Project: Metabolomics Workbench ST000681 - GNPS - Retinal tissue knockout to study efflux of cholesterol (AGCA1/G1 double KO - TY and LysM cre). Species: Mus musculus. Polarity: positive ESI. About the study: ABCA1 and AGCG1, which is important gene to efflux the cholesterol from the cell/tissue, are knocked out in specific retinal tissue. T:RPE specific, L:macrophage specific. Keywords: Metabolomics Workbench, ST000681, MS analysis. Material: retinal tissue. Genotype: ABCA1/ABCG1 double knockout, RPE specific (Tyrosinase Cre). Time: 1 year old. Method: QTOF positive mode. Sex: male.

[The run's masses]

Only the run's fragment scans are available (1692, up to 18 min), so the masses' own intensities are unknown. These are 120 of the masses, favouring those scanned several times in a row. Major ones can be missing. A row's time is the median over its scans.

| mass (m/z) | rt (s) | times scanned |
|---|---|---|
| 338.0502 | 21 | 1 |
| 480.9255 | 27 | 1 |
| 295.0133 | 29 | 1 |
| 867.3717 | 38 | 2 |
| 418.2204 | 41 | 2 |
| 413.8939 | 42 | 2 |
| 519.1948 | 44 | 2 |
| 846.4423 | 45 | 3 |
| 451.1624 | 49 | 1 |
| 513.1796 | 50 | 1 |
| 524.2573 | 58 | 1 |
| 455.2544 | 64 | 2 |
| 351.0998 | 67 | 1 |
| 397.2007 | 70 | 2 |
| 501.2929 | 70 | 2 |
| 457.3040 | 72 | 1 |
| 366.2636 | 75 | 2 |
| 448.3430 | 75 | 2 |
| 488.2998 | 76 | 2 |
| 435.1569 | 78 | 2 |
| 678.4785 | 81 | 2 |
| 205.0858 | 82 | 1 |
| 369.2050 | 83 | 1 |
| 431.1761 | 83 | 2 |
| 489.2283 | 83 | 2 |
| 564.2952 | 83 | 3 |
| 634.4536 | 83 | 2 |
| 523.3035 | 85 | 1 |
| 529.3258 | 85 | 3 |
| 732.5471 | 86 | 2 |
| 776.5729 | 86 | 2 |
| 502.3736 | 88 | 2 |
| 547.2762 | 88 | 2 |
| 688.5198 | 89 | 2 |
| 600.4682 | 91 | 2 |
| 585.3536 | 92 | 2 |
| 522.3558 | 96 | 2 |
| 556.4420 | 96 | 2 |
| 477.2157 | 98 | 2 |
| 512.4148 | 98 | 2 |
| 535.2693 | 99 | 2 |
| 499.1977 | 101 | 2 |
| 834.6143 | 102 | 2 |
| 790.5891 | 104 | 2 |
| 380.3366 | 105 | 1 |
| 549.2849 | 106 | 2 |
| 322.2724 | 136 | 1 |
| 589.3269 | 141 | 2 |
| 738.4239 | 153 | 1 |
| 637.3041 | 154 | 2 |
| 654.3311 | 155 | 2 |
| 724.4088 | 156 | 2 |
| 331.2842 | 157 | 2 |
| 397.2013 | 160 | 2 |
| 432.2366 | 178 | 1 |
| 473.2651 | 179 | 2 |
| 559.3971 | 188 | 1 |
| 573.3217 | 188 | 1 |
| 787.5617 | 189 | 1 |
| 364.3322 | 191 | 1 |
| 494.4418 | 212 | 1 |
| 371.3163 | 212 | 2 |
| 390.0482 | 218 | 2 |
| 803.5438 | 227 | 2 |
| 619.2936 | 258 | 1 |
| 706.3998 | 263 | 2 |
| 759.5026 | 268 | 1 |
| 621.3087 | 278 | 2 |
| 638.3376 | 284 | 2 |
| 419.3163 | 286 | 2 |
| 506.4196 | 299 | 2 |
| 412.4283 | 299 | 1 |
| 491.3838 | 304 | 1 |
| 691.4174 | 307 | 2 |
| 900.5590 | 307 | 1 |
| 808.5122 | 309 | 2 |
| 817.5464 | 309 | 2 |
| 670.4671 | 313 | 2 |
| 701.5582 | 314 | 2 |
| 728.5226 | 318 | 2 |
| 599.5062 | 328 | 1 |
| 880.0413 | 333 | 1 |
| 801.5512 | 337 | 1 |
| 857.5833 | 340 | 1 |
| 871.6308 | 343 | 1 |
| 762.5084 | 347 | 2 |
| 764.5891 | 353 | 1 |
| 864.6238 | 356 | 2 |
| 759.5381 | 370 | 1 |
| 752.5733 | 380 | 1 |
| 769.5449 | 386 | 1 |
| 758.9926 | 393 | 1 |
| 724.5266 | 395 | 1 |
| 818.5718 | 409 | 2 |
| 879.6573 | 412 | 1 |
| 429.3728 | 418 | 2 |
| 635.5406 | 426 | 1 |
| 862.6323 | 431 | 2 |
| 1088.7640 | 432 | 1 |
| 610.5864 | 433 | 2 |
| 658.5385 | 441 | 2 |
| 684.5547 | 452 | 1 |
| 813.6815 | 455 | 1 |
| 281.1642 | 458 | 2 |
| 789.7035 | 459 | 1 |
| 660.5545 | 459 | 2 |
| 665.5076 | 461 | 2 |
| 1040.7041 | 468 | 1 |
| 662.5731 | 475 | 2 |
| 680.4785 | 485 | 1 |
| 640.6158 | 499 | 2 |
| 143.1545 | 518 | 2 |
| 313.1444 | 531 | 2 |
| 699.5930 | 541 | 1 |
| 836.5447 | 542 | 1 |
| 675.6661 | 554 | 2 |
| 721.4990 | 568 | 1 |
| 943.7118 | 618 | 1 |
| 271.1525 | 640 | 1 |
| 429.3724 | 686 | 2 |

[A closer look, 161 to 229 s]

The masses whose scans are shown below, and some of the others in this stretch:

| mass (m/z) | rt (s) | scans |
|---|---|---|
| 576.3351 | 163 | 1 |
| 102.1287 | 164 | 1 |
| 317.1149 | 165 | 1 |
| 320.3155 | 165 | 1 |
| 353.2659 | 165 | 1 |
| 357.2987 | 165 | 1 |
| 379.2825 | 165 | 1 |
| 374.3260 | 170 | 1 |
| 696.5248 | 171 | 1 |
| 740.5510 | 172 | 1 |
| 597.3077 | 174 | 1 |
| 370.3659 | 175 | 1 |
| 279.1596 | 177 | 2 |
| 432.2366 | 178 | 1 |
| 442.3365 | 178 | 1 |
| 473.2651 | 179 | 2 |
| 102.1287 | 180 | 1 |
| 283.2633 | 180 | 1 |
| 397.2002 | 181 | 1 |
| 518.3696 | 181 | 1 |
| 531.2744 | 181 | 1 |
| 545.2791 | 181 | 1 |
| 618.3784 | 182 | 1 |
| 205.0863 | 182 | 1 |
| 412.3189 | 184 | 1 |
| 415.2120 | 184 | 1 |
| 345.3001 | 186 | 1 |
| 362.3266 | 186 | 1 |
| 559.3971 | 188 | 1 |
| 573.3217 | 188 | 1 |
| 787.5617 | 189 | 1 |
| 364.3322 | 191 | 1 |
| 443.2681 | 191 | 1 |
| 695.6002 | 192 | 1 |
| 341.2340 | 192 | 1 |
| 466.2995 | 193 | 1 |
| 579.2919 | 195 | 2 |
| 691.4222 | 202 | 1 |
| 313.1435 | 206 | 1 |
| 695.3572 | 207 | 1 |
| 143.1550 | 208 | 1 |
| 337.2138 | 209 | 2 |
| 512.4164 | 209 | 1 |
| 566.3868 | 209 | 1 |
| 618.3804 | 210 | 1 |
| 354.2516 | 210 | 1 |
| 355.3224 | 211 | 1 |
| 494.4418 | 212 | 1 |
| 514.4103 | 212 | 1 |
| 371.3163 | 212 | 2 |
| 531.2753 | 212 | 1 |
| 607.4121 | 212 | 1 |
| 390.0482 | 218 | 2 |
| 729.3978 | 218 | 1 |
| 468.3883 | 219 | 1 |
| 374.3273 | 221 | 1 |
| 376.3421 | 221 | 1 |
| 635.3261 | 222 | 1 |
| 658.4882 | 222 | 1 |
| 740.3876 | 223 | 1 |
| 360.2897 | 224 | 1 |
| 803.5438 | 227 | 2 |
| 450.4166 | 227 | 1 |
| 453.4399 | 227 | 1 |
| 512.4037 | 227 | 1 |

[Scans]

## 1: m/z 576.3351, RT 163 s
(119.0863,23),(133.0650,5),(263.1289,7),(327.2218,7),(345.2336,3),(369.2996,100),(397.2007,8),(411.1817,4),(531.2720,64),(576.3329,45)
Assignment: By mass alone: 119.0863 C9H11+. Ranked ion formulas (unconfirmed): C35H46NO6+ 0.10.

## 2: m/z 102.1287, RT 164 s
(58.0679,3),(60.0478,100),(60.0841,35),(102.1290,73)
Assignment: Tentative composition C6H16N+. Some main peaks are unassigned, so the spectrum may be mixed.

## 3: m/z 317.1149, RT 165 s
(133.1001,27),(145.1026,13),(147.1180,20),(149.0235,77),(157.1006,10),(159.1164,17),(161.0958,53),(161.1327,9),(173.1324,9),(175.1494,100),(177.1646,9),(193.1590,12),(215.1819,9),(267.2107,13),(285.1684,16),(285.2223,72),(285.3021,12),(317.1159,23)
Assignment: By mass alone: 147.1180 C11H15+, 145.1026 C11H13+.

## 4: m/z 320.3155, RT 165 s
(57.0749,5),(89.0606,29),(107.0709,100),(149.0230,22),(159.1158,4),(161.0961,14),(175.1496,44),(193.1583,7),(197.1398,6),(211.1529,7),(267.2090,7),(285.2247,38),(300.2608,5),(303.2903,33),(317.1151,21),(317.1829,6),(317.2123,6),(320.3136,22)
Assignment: Ion C18H42NO3+, likely [M+NH4]+ of C18H38O3; structure open. This scan alone may not settle the call. Confidence 0.82.
Fragment ions:
- 107.0709 C4H11O3+
- 303.2903 C18H39O3+ (loss of NH3)
- 320.3136 C18H42NO3+ precursor
Chance of each structure for C18H38O3 [M+NH4]+:
- 2-(2-tetradecoxyethoxy)ethanol, CCCCCCCCCCCCCCOCCOCCO (0.49)
- not listed (0.51)

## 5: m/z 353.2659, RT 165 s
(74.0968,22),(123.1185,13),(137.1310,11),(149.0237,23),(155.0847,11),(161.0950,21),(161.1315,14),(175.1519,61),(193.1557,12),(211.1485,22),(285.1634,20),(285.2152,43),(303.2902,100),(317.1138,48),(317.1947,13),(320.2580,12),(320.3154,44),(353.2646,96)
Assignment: Ion formula C19H38NaO4+; adduct and structure open. Another ion of the same compound would help confirm this. Some main peaks are unassigned, so the spectrum may be mixed.

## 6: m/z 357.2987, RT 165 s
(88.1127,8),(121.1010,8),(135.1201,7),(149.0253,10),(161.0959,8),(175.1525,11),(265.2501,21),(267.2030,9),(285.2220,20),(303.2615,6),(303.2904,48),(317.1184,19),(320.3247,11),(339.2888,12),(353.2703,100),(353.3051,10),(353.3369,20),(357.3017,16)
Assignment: Ion formula C21H41O4+; adduct and structure open. This scan alone may not settle the call. Some main peaks are unassigned, so the spectrum may be mixed.

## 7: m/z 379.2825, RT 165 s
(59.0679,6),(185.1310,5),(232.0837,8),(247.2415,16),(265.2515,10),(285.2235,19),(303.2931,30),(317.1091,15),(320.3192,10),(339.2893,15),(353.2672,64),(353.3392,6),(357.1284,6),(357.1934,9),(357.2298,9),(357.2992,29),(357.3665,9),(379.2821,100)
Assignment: Tentative composition C21H40NaO4+. Another ion of the same compound would help confirm this.

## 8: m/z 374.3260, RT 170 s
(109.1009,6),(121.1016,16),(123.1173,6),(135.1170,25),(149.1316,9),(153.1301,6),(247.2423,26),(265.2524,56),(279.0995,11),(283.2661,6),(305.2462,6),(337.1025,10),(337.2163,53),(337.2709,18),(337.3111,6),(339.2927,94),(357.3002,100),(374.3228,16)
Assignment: Likely the lipid MG 18:1 (C21H40O4, [M+NH4]+). Confidence 0.71.
Fragment ions:
- 109.1009 C8H13+
- 121.1016 C9H13+
- 123.1173 C9H15+
- 135.1170 C10H15+
- 149.1316 C11H17+
- 247.2423 C18H31+
- 265.2524 C18H33O+
- 283.2661 C18H35O2+ (loss of C3H9NO2)
- 339.2927 C21H39O3+ (loss of H2O + NH3)
- 357.3002 C21H41O4+ (loss of NH3)

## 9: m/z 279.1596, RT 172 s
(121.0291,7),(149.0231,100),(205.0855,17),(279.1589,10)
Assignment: [M+H]+ of C16H22O4; a weak lead is Dibutyl phthalate, CCCCOC(=O)c1ccccc1C(=O)OCCCC or something close to it. Confidence 0.52. Likely class: Benzene and substituted derivatives.
Fragment ions:
- 121.0291 C7H5O2+
- 149.0231 C8H5O3+
- 205.0855 C12H13O3+ (loss of C4H10O)
- 279.1589 C16H23O4+ precursor
Chance of each structure for C16H22O4 [M+H]+:
- Dibutyl phthalate, CCCCOC(=O)c1ccccc1C(=O)OCCCC (0.34)
- Octyl hydrogen phthalate, CCCCCCCCOC(=O)c1ccccc1C(=O)O (0.09)
- Butyl isobutyl phthalate, CCCCOC(=O)c1ccccc1C(=O)OCC(C)C (0.08)
- Diisobutyl phthalate, CC(C)COC(=O)c1ccccc1C(=O)OCC(C)C (0.06)
- not listed (0.43)

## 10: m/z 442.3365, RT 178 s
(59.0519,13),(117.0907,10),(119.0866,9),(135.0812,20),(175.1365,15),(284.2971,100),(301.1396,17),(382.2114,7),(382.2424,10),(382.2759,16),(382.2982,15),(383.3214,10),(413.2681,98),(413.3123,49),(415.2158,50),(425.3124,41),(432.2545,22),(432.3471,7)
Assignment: Neutral losses: NH3 to 425.3124. By mass alone: 119.0866 C9H11+.

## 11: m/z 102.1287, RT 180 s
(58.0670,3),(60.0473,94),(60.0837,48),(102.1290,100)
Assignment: Tentative composition C6H16N+. Some main peaks are unassigned, so the spectrum may be mixed.

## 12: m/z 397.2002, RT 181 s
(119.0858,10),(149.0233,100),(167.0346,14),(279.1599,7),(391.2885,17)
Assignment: Tentative composition C24H29O5+. Confidence 0.60.
Fragment ions:
- 119.0858 C9H11+
- 149.0233 C8H5O3+
- 167.0346 C8H7O4+
- 279.1599 C16H23O4+

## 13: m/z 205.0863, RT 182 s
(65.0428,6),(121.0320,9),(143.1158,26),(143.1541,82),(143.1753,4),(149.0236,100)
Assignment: Ion formula C12H13O3+; adduct and structure open. May be an in-source fragment. Some main peaks are unassigned, so the spectrum may be mixed.

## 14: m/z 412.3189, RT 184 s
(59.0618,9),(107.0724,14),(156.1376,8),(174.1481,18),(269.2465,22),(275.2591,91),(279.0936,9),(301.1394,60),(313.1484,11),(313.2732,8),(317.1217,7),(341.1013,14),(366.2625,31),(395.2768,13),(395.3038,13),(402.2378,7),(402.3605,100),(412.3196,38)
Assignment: By mass alone: 59.0618 C2H7N2+.

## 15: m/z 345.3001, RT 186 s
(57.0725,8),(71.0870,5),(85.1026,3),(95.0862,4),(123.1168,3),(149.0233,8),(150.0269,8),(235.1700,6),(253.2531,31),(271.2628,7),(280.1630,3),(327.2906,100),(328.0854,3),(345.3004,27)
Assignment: Ion formula C20H41O4+; adduct and structure open. Confidence 1.00. Likely class: Glycerolipids.
Fragment ions:
- 71.0870 C5H11+
- 253.2531 C17H33O+ (loss of C3H8O3)
- 271.2628 C17H35O2+ (loss of C3H6O2)
- 327.2906 C20H39O3+ (loss of H2O)
- 345.3004 C20H41O4+ precursor

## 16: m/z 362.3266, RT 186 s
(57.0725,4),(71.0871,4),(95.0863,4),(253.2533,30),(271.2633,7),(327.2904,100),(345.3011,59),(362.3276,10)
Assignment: Likely the lipid MG 17:0 (C20H40O4, [M+NH4]+). Confidence 0.83.
Fragment ions:
- 253.2533 C17H33O+
- 271.2633 C17H35O2+ (loss of C3H9NO2)
- 327.2904 C20H39O3+ (loss of H2O + NH3)
- 345.3011 C20H41O4+ (loss of NH3)
- 362.3276 C20H44NO4+ precursor

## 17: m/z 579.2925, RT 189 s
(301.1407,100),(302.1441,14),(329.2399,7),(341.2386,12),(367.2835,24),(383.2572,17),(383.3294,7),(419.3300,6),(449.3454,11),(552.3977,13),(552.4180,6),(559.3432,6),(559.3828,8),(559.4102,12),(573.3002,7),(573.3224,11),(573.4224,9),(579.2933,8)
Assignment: Tentative composition C32H44NaO8+. Confidence 0.55.
Fragment ions:
- 301.1407 C16H22NaO4+
- 579.2933 C32H44NaO8+ precursor

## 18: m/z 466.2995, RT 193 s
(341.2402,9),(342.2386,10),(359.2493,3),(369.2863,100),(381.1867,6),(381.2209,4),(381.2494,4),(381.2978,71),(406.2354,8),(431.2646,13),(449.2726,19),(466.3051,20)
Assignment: Neutral losses: NH3 to 449.2726, H2O + NH3 to 431.2646.

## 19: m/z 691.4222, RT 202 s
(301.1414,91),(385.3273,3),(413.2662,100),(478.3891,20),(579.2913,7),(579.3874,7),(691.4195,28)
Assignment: Tentative composition C40H60NaO8+. Confidence 0.68.
Fragment ions:
- 301.1414 C16H22NaO4+
- 579.2913 C32H44NaO8+
- 691.4195 C40H60NaO8+ precursor

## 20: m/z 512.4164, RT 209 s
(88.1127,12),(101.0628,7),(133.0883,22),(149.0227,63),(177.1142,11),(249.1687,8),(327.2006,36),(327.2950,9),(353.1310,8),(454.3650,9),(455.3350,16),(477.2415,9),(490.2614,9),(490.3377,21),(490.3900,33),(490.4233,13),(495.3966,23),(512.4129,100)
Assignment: Tentative composition C26H58NO8+.

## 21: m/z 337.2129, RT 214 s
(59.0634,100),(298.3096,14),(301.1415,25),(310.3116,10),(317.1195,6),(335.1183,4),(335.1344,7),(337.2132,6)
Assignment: Reads as metal adduct ion. Confidence 0.54.

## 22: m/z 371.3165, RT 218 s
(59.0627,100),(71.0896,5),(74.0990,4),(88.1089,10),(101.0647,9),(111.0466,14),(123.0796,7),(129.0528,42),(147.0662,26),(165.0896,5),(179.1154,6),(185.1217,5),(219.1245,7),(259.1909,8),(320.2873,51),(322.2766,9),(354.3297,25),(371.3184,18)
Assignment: Ion formula C22H43O4+; adduct and structure open. This scan alone may not settle the call. Some main peaks are unassigned, so the spectrum may be mixed.

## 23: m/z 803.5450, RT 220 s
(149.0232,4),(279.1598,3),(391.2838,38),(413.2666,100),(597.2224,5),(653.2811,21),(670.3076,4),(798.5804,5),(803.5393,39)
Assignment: Tentative composition C48H76NaO8+. Confidence 0.87. Likely class: Benzene and substituted derivatives.
Fragment ions:
- 149.0232 C8H5O3+
- 803.5393 C48H76NaO8+ precursor

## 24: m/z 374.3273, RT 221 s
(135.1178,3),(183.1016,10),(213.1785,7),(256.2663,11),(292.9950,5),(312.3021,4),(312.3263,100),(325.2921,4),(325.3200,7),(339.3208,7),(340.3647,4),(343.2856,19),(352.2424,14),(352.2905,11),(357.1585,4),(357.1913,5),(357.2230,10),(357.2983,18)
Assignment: Tentative composition C21H44NO4+. Confidence 0.53.
Fragment ions:
- 183.1016 C10H15O3+
- 256.2663 C16H34NO+
- 312.3263 C20H42NO+ (loss of CH2O3)
- 343.2856 C20H39O4+ (loss of CH5N)
- 357.2983 C21H41O4+ (loss of NH3)

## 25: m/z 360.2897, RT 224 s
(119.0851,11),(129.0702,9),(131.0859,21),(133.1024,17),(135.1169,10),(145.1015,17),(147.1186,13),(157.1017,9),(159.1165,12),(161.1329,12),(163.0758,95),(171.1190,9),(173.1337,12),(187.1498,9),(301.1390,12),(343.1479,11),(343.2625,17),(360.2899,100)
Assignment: Ion formula C23H38NO2+; adduct and structure open. Confidence 0.97.
Fragment ions:
- 119.0851 C9H11+
- 129.0702 C10H9+
- 131.0859 C10H11+
- 133.1024 C10H13+
- 135.1169 C10H15+
- 145.1015 C11H13+
- 147.1186 C11H15+
- 157.1017 C12H13+
- 159.1165 C12H15+
- 161.1329 C12H17+
- 163.0758 C10H11O2+
- 173.1337 C13H17+
- 187.1498 C14H19+
- 343.2625 C23H35O2+ (loss of NH3)
- 360.2899 C23H38NO2+ precursor

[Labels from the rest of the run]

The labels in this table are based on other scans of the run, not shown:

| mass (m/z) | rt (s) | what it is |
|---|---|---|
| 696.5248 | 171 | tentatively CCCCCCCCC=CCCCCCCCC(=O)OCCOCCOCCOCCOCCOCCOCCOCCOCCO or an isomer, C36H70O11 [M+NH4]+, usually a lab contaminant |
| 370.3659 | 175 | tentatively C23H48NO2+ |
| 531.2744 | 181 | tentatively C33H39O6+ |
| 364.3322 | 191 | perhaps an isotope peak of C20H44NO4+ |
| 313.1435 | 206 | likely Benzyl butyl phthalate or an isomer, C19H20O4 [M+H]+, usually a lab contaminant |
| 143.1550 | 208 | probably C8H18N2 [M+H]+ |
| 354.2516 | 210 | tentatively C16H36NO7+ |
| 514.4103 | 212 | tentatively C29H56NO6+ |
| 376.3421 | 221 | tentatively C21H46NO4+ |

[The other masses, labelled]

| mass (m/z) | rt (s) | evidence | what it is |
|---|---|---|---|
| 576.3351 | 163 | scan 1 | unlabelled |
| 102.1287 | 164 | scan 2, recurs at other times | tentatively C6H16N+ (the spectrum may be mixed) (perhaps background, or a peak's tail) |
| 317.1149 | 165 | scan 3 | unlabelled |
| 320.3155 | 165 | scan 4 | probably C18H38O3 [M+NH4]+, in a PEG-type series, so probably a contaminant |
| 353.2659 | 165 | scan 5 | probably C19H38NaO4+ (the spectrum may be mixed) |
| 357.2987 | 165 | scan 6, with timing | probably [M+H]+ of the molecule that gives 374.3260 (likely MG 18:1) |
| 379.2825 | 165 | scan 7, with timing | probably [M+Na]+ of the molecule that gives 374.3260 (likely MG 18:1) |
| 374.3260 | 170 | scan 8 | likely MG 18:1, C21H40O4 [M+NH4]+ |
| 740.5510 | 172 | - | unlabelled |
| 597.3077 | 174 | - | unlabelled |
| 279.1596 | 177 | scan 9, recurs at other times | tentatively Dibutyl phthalate or an isomer, C16H22O4 [M+H]+, usually a lab contaminant (perhaps background, or a peak's tail) |
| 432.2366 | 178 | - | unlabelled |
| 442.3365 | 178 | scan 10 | unlabelled |
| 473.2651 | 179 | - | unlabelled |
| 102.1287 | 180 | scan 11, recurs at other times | tentatively C6H16N+ (the spectrum may be mixed) (perhaps background, or a peak's tail) |
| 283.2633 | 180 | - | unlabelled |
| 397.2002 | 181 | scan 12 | tentatively C24H29O5+ |
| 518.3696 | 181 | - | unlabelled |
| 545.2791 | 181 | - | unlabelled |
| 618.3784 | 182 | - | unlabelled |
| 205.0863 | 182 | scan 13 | probably C12H13O3+ (the spectrum may be mixed) |
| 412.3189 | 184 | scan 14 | unlabelled |
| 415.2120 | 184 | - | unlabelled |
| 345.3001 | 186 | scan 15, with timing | probably [M+H]+ of the molecule that gives 362.3266 (likely MG 17:0) |
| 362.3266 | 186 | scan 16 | likely MG 17:0, C20H40O4 [M+NH4]+ |
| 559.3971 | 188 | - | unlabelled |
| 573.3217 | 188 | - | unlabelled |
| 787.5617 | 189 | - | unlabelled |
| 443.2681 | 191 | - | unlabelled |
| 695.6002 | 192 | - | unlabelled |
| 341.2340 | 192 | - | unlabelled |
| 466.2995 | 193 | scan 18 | unlabelled |
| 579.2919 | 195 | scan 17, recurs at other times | tentatively C32H44NaO8+ (perhaps background, or a peak's tail) |
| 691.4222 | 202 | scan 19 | tentatively C40H60NaO8+ |
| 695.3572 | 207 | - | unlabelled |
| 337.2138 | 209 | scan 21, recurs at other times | probably a metal adduct ion (perhaps background, or a peak's tail) |
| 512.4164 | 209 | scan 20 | tentatively C26H58NO8+ |
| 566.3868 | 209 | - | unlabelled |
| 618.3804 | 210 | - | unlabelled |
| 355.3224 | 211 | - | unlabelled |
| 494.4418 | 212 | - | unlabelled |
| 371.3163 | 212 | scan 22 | probably C22H43O4+ (the spectrum may be mixed) |
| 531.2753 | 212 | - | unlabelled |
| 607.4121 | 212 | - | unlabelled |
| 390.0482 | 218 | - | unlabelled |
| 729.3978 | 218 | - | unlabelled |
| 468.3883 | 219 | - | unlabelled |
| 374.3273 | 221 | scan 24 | tentatively C21H44NO4+ |
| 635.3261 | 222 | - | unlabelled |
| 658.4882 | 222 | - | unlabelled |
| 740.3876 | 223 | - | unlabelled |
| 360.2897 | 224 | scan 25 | C23H38NO2+ |
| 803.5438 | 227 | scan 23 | tentatively C48H76NaO8+ |
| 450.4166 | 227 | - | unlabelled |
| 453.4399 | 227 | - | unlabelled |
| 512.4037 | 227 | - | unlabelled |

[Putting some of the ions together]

- At 170 s, 3 masses probably come from one molecule, likely MG 18:1 (C21H40O4): 374.3260 [M+NH4]+, 357.2987 [M+H]+ and 379.2825 [M+Na]+.
- At 186 s, 2 masses probably come from one molecule, likely MG 17:0 (C20H40O4): 362.3266 [M+NH4]+ and 345.3001 [M+H]+.